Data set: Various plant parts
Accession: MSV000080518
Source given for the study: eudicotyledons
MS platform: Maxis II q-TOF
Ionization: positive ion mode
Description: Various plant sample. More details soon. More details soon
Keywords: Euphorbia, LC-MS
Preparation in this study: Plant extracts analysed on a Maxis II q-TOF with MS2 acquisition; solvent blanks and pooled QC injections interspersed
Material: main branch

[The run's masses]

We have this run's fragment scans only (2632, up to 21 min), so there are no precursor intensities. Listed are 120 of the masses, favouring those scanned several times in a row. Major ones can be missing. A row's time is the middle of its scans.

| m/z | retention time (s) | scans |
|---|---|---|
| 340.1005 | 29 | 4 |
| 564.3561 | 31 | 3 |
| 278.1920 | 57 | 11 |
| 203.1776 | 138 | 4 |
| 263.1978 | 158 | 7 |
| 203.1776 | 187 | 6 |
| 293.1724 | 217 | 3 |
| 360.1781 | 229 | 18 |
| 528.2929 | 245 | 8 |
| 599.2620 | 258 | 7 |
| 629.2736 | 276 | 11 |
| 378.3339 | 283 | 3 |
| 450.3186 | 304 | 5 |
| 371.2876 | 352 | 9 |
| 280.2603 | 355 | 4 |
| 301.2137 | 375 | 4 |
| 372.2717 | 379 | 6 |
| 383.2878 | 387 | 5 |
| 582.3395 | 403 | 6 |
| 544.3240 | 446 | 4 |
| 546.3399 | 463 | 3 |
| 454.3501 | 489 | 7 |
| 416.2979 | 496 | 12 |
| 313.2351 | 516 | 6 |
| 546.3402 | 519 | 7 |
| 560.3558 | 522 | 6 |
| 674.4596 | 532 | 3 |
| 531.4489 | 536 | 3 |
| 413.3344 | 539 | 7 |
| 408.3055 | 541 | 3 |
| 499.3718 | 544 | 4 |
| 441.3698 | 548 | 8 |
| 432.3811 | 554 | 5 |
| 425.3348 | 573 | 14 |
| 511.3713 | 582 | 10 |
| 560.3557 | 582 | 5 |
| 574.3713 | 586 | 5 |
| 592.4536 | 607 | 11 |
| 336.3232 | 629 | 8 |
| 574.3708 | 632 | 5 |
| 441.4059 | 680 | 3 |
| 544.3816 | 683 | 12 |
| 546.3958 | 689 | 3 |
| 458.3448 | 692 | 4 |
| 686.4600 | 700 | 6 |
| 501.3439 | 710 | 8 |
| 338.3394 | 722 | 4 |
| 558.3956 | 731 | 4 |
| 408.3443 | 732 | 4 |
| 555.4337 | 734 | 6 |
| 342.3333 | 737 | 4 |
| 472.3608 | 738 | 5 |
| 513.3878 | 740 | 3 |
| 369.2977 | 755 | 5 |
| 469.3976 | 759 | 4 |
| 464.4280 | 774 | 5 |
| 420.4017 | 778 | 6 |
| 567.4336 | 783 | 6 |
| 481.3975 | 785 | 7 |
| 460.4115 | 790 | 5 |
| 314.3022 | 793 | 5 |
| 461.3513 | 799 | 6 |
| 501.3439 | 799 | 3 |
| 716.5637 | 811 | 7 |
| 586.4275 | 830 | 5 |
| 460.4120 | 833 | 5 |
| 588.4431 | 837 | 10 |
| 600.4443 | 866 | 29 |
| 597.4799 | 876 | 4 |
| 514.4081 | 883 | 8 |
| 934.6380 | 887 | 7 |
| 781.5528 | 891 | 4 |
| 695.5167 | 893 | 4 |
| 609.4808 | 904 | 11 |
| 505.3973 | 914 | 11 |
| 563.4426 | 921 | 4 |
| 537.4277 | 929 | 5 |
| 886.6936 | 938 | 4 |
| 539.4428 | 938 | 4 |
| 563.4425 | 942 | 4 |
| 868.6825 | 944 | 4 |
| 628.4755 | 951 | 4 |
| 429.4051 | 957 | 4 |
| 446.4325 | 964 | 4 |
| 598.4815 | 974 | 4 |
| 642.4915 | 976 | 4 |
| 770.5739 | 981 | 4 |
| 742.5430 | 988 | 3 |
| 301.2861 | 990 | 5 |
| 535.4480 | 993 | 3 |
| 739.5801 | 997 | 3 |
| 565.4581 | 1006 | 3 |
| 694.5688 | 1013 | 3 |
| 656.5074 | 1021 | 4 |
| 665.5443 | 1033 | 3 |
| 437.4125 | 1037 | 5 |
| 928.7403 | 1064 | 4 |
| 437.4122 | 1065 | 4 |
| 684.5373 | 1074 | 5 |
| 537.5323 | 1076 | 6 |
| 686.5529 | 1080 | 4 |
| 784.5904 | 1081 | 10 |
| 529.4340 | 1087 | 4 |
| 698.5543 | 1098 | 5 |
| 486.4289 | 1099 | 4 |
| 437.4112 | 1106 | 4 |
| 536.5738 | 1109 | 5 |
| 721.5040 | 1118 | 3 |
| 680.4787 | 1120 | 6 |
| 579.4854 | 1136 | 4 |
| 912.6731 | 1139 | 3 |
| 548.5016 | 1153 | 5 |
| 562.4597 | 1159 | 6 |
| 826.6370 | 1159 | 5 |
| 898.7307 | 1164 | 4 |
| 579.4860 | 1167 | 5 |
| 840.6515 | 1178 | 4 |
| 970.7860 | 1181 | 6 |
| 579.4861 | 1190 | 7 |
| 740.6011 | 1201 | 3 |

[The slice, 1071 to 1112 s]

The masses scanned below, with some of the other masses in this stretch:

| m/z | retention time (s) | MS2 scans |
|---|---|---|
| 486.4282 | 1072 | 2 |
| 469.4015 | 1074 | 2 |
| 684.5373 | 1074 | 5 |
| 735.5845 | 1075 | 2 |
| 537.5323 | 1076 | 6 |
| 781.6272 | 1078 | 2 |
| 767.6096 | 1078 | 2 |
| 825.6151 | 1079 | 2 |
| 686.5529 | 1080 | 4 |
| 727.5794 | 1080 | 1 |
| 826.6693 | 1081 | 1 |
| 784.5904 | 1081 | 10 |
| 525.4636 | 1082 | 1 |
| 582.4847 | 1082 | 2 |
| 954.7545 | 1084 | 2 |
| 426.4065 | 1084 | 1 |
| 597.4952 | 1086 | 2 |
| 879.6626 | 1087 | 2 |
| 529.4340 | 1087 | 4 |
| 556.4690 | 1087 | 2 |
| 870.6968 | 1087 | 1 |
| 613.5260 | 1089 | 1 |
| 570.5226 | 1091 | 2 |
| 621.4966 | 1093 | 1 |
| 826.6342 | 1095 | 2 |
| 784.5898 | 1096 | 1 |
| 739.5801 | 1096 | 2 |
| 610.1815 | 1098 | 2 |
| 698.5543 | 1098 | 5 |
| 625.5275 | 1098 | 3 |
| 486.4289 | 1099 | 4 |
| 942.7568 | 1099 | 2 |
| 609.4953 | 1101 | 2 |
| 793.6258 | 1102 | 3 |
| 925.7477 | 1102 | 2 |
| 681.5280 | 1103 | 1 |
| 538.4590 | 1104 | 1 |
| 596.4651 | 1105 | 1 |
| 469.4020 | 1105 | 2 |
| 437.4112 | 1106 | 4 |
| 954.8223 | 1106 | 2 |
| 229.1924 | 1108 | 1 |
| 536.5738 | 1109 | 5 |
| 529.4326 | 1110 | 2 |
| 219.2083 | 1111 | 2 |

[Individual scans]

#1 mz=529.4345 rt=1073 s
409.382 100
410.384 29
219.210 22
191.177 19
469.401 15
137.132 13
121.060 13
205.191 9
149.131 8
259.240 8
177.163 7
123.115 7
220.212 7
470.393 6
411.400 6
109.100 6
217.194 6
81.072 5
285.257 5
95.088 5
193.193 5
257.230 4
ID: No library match. Candidate ion formulas, none certain: C33H57N2O3+, score 0.23.

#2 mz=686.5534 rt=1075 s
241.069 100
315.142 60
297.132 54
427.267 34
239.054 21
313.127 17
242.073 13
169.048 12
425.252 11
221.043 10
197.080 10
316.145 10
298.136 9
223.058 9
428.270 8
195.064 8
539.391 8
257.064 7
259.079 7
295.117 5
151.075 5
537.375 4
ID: Tentative composition C39H76NO8+. Confidence 0.59.
Peak assignments:
- 315.142 C15H23O7+
- 313.127 C15H21O7+
- 297.132 C15H21O6+
- 295.117 C15H19O6+
- 259.079 C11H15O7+
- 257.064 C11H13O7+
- 241.069 C11H13O6+
- 239.054 C11H11O6+
- 223.058 C11H11O5+
- 221.043 C11H9O5+
- 197.080 C10H13O4+
- 195.064 C10H11O4+
- 169.048 C8H9O4+
- 151.075 C9H11O2+

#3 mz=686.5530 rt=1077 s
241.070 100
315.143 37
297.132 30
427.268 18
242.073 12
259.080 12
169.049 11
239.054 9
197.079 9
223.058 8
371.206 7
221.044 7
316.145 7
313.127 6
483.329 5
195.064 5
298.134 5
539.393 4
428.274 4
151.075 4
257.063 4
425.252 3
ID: Tentative composition C39H76NO8+. Confidence 0.59.
Peak assignments:
- 371.206 C19H31O7+
- 315.143 C15H23O7+
- 313.127 C15H21O7+
- 297.132 C15H21O6+
- 259.080 C11H15O7+
- 241.070 C11H13O6+
- 239.054 C11H11O6+
- 223.058 C11H11O5+
- 221.044 C11H9O5+
- 197.079 C10H13O4+
- 195.064 C10H11O4+
- 169.049 C8H9O4+
- 151.075 C9H11O2+

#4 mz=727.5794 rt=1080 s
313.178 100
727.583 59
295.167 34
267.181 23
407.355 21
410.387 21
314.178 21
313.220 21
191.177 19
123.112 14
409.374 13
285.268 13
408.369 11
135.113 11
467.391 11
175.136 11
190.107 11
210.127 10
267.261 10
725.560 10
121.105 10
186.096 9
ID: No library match. Formula: undetermined.

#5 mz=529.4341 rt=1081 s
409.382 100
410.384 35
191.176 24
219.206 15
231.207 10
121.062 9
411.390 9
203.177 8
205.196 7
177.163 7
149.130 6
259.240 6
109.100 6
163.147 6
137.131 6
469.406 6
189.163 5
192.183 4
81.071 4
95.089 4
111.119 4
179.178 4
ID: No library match. Candidate ion formulas, none certain: C33H57N2O3+, score 0.21.

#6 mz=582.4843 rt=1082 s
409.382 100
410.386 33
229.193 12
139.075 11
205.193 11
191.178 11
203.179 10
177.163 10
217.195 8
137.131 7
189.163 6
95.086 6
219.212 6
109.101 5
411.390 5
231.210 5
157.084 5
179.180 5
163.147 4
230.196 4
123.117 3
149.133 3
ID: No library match. Candidate ion formulas, none certain: C38H64NO3+, score 0.25.

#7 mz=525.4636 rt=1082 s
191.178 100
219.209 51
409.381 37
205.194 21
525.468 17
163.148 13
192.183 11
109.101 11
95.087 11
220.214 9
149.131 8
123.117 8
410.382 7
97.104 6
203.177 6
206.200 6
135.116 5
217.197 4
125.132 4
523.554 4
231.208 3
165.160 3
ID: Tentative composition C36H61O2+. Confidence 0.57.
Possible structures for C36H60O2 [M+H]+ (probability):
- CCCCCC(=O)OC1CCC2(C)C(CCC3(C)C2CC=C2C4CC(C)(C)CCC4(C)CCC23C)C1(C)C (0.13)
- Cynanester A, C=C(C)C1CCC2(C)CCC3(C)C(CCC4C5(C)CCC(OC(=O)CCCCC)C(C)(C)C5CCC43C)C12 (0.08)
- CCCCCC(=O)OC1CCC2(C)C(CCC3(C)C2CC=C2C4C(C)C(C)CCC4(C)CCC23C)C1(C)C (0.06)
- other (0.73)
Peak assignments:
- 525.468 C36H61O2+ precursor
- 409.381 C30H49+
- 219.209 C16H27+
- 217.197 C16H25+
- 205.194 C15H25+
- 203.177 C15H23+
- 191.178 C14H23+
- 163.148 C12H19+
- 149.131 C11H17+
- 135.116 C10H15+
- 125.132 C9H17+
- 123.117 C9H15+
- 109.101 C8H13+
- 95.087 C7H11+

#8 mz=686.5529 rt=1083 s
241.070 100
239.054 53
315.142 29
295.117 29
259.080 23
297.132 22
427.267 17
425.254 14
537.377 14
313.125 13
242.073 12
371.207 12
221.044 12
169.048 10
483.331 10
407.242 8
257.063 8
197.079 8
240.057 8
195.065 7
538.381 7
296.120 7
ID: Tentative composition C39H76NO8+. Confidence 0.59.
Peak assignments:
- 371.207 C19H31O7+
- 315.142 C15H23O7+
- 297.132 C15H21O6+
- 295.117 C15H19O6+
- 259.080 C11H15O7+
- 257.063 C11H13O7+
- 241.070 C11H13O6+
- 239.054 C11H11O6+
- 221.044 C11H9O5+
- 197.079 C10H13O4+
- 195.065 C10H11O4+
- 169.048 C8H9O4+

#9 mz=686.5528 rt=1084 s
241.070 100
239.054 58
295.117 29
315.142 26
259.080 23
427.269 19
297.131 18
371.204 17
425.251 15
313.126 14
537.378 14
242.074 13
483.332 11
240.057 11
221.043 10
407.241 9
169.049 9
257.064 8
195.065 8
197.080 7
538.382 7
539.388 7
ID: Tentative composition C39H76NO8+. Confidence 0.59.
Peak assignments:
- 315.142 C15H23O7+
- 313.126 C15H21O7+
- 297.131 C15H21O6+
- 295.117 C15H19O6+
- 259.080 C11H15O7+
- 257.064 C11H13O7+
- 241.070 C11H13O6+
- 239.054 C11H11O6+
- 221.043 C11H9O5+
- 197.080 C10H13O4+
- 195.065 C10H11O4+
- 169.049 C8H9O4+

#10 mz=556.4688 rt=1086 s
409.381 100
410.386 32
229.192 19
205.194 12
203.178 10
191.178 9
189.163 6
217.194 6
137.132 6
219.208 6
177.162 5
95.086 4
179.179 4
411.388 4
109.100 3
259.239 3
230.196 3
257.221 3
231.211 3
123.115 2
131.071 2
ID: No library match. Candidate ion formulas, none certain: C36H62NO3+, score 0.44.

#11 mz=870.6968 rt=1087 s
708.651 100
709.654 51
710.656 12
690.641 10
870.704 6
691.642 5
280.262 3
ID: Ion C50H96NO10+, likely [M+H]+ of C50H95NO10; structure open. Confidence 0.78.
Peak assignments:
- 870.704 C50H96NO10+ precursor
- 708.651 C44H86NO5+
- 690.641 C44H84NO4+

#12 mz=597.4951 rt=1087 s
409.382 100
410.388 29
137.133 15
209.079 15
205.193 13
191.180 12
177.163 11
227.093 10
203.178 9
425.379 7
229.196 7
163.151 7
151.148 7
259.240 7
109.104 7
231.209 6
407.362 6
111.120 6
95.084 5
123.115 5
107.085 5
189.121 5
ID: Tentative composition C39H65O4+. This ion alone may not settle the call. Confidence 0.55.
Peak assignments:
- 425.379 C30H49O+
- 409.382 C30H49+
- 407.362 C30H47+
- 259.240 C19H31+
- 231.209 C17H27+
- 229.196 C17H25+
- 209.079 C11H13O4+
- 205.193 C15H25+
- 203.178 C15H23+
- 191.180 C14H23+
- 177.163 C13H21+
- 151.148 C11H19+
- 137.133 C10H17+
- 107.085 C8H11+
- 95.084 C7H11+

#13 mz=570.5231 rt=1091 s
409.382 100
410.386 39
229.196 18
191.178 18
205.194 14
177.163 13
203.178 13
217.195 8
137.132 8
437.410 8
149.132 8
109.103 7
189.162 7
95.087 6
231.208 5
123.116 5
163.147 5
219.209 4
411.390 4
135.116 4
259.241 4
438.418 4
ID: Composition C38H68NO2+; not identified further. Confidence 0.97.
Peak assignments:
- 437.410 C32H53+
- 409.382 C30H49+
- 231.208 C17H27+
- 229.196 C17H25+
- 219.209 C16H27+
- 217.195 C16H25+
- 205.194 C15H25+
- 203.178 C15H23+
- 191.178 C14H23+
- 189.162 C14H21+
- 177.163 C13H21+
- 163.147 C12H19+
- 149.132 C11H17+
- 137.132 C10H17+
- 135.116 C10H15+
- 123.116 C9H15+
- 109.103 C8H13+
- 95.087 C7H11+

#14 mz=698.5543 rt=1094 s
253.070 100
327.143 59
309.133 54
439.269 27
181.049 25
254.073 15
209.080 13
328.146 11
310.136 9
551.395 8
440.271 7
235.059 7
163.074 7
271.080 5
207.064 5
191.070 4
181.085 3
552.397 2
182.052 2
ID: Ion C40H76NO8+, likely [M+NH4]+ of C40H72O8; structure open. Confidence 0.85.
Peak assignments:
- 327.143 C16H23O7+
- 309.133 C16H21O6+
- 271.080 C12H15O7+
- 253.070 C12H13O6+
- 235.059 C12H11O5+
- 209.080 C11H13O4+
- 207.064 C11H11O4+
- 181.049 C9H9O4+
- 163.074 C10H11O2+

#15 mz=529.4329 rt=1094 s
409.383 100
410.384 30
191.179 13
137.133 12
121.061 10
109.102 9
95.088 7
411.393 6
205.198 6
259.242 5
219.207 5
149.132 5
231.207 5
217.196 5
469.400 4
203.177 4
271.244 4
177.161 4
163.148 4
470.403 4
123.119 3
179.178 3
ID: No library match. Candidate ion formulas, none certain: C33H57N2O3+, score 0.11. Small ions: 137.133 C10H17+, 109.102 C8H13+.

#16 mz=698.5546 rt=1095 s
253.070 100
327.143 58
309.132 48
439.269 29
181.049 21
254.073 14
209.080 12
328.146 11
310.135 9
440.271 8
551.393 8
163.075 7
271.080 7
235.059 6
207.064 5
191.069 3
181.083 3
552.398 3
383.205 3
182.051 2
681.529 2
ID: Ion C40H76NO8+, likely [M+NH4]+ of C40H72O8; structure open. Confidence 0.85.
Peak assignments:
- 327.143 C16H23O7+
- 309.132 C16H21O6+
- 271.080 C12H15O7+
- 253.070 C12H13O6+
- 235.059 C12H11O5+
- 209.080 C11H13O4+
- 207.064 C11H11O4+
- 181.049 C9H9O4+
- 163.075 C10H11O2+

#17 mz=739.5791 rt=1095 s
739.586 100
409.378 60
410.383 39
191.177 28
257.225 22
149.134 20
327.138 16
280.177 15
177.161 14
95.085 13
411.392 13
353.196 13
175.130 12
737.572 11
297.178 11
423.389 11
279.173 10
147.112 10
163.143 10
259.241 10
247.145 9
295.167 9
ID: Tentative composition C42H79N2O8+. This ion alone may not settle the call. Confidence 0.51.
Peak assignments:
- 739.586 C42H79N2O8+ precursor
- 423.389 C26H51N2O2+
- 411.392 C25H51N2O2+
- 409.378 C25H49N2O2+
- 297.178 C15H25N2O4+
- 280.177 C12H26NO6+
- 259.241 C19H31+
- 177.161 C8H21N2O2+
- 163.143 C7H19N2O2+
- 149.134 C11H17+
- 147.112 C6H15N2O2+
- 95.085 C7H11+

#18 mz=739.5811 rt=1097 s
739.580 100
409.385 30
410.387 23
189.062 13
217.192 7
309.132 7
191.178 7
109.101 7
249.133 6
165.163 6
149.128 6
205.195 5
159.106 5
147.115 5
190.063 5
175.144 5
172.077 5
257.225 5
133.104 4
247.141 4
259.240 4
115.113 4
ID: Tentative composition C42H79N2O8+. This ion alone may not settle the call. Confidence 0.77.
Peak assignments:
- 739.580 C42H79N2O8+ precursor
- 257.225 C19H29+
- 249.133 C11H21O6+
- 217.192 C11H25N2O2+
- 205.195 C15H25+
- 191.178 C14H23+
- 175.144 C8H19N2O2+
- 172.077 C11H10NO+
- 165.163 C12H21+
- 149.128 C6H17N2O2+
- 147.115 C11H15+
- 115.113 C7H15O+
- 109.101 C8H13+

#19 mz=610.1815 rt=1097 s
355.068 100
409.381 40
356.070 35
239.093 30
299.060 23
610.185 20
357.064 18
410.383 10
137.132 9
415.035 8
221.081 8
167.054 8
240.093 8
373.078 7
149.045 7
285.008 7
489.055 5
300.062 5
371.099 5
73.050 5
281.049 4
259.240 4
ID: Reads as siloxane background ion. Confidence 0.95.

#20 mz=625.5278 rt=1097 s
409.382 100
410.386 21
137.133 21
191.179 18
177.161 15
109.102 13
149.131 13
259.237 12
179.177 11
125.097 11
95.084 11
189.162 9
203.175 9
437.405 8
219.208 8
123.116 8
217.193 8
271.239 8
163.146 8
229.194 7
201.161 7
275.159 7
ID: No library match. Candidate ion formulas, none certain: C40H69N2O3+, score 0.16. Small ions: 137.133 C10H17+, 109.102 C8H13+.

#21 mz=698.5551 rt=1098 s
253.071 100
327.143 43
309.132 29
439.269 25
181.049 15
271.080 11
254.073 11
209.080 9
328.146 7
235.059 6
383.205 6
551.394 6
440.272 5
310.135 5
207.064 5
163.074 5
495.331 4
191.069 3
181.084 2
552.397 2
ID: Ion C40H76NO8+, likely [M+NH4]+ of C40H72O8; structure open. Confidence 0.85.
Peak assignments:
- 383.205 C20H31O7+
- 327.143 C16H23O7+
- 309.132 C16H21O6+
- 271.080 C12H15O7+
- 253.071 C12H13O6+
- 235.059 C12H11O5+
- 209.080 C11H13O4+
- 207.064 C11H11O4+
- 181.049 C9H9O4+
- 163.074 C10H11O2+

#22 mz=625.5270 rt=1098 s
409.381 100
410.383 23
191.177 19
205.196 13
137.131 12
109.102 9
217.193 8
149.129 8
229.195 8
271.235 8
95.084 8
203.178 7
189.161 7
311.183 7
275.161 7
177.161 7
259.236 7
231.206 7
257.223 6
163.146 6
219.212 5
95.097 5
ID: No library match. Candidate ion formulas, none certain: C40H69N2O3+, score 0.13. Small ions: 109.102 C8H13+.

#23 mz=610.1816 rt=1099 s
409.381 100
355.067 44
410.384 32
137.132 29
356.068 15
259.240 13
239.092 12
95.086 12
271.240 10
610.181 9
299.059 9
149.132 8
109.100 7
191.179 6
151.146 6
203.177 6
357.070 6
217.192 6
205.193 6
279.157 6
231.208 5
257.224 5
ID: Reads as siloxane background ion. This scan alone may not settle the call. Confidence 0.93.

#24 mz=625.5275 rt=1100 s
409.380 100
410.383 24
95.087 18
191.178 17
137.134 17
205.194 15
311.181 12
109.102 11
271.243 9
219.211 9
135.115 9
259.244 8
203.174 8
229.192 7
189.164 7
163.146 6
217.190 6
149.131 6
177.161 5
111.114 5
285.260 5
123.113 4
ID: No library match. Candidate ion formulas, none certain: C40H69N2O3+, score 0.12. Small ions: 137.134 C10H17+, 109.102 C8H13+, 95.087 C7H11+.

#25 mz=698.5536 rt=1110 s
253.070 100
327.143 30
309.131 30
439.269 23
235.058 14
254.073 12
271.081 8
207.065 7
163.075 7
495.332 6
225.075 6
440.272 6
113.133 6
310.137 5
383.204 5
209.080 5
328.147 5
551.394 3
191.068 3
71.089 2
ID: Ion C40H76NO8+, likely [M+NH4]+ of C40H72O8; structure open. Confidence 0.85.
Peak assignments:
- 327.143 C16H23O7+
- 309.131 C16H21O6+
- 271.081 C12H15O7+
- 253.070 C12H13O6+
- 235.058 C12H11O5+
- 225.075 C11H13O5+
- 209.080 C11H13O4+
- 207.065 C11H11O4+
- 163.075 C10H11O2+
- 113.133 C8H17+

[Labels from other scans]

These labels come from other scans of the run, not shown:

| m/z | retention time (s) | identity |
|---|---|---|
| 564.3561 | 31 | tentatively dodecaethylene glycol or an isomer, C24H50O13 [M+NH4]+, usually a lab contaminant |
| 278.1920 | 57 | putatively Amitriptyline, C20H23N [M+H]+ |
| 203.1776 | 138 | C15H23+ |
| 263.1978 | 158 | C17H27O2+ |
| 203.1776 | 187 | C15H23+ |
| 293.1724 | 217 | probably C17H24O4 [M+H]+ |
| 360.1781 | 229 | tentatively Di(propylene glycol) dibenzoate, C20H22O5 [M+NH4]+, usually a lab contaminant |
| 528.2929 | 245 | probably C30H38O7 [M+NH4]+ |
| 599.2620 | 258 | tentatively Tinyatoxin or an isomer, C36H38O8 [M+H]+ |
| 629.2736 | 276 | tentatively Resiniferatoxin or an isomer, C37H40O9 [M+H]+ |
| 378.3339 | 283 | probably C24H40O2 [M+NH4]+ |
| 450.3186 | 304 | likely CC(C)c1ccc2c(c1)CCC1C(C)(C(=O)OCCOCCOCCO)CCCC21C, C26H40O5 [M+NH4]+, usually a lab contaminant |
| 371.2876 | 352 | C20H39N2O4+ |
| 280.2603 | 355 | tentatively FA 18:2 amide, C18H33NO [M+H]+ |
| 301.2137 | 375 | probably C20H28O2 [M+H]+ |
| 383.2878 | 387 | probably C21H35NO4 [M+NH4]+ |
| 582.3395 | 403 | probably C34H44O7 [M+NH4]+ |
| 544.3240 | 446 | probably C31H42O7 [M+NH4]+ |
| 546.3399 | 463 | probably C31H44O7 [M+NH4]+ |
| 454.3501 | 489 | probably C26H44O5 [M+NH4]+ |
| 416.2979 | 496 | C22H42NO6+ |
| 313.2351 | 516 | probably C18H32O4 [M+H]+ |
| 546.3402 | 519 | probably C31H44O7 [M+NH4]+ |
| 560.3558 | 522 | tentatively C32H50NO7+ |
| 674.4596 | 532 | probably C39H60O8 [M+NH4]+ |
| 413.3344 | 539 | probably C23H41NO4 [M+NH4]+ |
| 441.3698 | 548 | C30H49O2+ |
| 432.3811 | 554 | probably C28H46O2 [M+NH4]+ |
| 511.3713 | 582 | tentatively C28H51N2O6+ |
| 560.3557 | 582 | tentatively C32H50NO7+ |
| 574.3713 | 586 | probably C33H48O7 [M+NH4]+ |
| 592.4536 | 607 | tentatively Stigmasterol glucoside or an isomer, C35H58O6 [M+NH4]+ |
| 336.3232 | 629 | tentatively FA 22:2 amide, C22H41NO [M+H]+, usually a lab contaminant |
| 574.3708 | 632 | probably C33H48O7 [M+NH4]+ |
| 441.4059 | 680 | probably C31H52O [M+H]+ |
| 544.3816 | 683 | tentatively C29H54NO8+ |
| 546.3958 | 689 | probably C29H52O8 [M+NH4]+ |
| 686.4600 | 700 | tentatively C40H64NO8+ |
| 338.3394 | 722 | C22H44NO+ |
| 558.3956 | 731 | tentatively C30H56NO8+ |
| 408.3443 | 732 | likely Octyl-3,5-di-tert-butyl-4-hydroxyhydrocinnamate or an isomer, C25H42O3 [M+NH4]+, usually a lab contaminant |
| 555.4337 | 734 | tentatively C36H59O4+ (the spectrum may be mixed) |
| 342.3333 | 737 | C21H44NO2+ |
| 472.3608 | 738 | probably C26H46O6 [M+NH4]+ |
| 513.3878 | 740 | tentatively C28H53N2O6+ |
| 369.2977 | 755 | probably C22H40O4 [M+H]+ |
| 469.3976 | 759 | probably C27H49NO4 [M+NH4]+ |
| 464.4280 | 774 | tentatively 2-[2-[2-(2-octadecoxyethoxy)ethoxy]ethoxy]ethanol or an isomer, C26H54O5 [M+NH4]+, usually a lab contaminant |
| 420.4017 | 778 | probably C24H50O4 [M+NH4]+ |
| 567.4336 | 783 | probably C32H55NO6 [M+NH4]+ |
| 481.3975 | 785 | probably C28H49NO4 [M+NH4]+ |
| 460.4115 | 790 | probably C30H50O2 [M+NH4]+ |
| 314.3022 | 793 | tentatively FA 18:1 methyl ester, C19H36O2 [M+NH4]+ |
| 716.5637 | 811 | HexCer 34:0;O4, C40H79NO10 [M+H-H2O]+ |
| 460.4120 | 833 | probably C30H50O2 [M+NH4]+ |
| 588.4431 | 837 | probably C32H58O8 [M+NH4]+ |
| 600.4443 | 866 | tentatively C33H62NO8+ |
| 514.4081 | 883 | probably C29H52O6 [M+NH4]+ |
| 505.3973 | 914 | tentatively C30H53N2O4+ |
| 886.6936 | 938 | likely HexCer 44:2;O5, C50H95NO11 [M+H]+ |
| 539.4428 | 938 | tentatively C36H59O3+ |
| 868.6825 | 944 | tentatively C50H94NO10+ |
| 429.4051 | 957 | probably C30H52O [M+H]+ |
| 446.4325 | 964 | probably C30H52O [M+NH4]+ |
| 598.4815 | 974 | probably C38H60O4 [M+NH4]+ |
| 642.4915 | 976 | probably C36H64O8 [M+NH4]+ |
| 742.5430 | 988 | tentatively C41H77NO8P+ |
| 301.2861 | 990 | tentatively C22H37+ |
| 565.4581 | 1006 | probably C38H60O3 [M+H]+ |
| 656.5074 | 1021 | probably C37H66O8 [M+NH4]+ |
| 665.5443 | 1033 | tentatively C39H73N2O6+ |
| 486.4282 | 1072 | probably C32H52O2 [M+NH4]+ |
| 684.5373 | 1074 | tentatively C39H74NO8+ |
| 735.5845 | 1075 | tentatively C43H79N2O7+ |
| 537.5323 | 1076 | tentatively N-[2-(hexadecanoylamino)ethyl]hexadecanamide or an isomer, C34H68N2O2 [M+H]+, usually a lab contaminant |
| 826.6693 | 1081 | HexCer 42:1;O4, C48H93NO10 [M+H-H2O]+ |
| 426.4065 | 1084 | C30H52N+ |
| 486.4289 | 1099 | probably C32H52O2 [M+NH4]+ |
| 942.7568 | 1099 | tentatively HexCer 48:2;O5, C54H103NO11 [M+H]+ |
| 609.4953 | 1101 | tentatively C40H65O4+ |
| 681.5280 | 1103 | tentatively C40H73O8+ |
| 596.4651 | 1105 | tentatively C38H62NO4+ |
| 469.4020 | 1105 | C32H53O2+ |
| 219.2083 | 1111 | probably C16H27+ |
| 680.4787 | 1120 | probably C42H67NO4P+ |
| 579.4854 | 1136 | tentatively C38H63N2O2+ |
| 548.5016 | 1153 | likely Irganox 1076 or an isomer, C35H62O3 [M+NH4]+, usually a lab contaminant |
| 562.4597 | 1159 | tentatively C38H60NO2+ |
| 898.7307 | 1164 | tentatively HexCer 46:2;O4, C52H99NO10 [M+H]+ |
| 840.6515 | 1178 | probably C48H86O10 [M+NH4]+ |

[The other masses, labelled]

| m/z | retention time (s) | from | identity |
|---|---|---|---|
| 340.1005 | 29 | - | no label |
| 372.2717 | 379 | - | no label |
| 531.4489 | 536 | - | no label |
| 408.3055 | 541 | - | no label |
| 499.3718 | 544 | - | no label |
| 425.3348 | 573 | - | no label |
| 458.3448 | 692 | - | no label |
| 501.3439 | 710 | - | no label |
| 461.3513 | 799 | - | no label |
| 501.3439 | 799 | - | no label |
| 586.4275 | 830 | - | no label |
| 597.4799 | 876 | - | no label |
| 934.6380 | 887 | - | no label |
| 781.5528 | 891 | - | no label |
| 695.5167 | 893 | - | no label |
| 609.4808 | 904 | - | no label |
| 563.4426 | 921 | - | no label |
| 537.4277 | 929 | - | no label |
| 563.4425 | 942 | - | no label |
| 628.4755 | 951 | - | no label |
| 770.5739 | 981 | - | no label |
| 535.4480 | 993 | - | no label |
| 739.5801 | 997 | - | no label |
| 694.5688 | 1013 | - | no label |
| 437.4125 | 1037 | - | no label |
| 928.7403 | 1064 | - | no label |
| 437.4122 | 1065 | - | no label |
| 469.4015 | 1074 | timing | probably [M+H]+ of the molecule that gives 486.4282 (C32H52O2) |
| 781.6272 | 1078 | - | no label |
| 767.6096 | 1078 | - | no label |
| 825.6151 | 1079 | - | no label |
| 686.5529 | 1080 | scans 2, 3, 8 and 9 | tentatively C39H76NO8+ |
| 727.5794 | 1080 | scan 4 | no label |
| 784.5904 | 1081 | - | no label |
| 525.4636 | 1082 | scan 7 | tentatively C36H61O2+ |
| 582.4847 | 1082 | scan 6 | no label |
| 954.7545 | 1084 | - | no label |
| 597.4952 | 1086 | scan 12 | tentatively C39H65O4+ |
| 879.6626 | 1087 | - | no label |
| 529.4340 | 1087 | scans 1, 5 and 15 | no label |
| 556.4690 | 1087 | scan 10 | no label |
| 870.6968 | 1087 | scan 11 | probably C50H95NO10 [M+H]+ |
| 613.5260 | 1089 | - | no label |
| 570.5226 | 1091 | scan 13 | C38H68NO2+ |
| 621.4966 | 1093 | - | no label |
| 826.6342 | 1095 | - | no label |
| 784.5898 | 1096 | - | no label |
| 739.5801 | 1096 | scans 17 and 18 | tentatively C42H79N2O8+ |
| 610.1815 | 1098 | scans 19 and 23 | probably a siloxane background ion |
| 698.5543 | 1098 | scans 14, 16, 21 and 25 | probably C40H72O8 [M+NH4]+ |
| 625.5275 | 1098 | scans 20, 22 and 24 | no label |
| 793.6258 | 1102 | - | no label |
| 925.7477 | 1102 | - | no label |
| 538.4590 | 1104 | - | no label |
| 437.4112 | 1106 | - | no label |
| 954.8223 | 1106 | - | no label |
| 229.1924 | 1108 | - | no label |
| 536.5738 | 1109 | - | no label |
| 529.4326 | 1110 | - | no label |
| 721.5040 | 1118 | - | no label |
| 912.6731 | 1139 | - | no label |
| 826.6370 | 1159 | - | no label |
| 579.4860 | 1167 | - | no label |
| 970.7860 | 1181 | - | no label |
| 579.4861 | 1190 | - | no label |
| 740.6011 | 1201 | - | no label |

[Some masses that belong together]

- At 1072 s, 2 masses probably come from one molecule, C32H52O2: 486.4282 [M+NH4]+ and 469.4015 [M+H]+.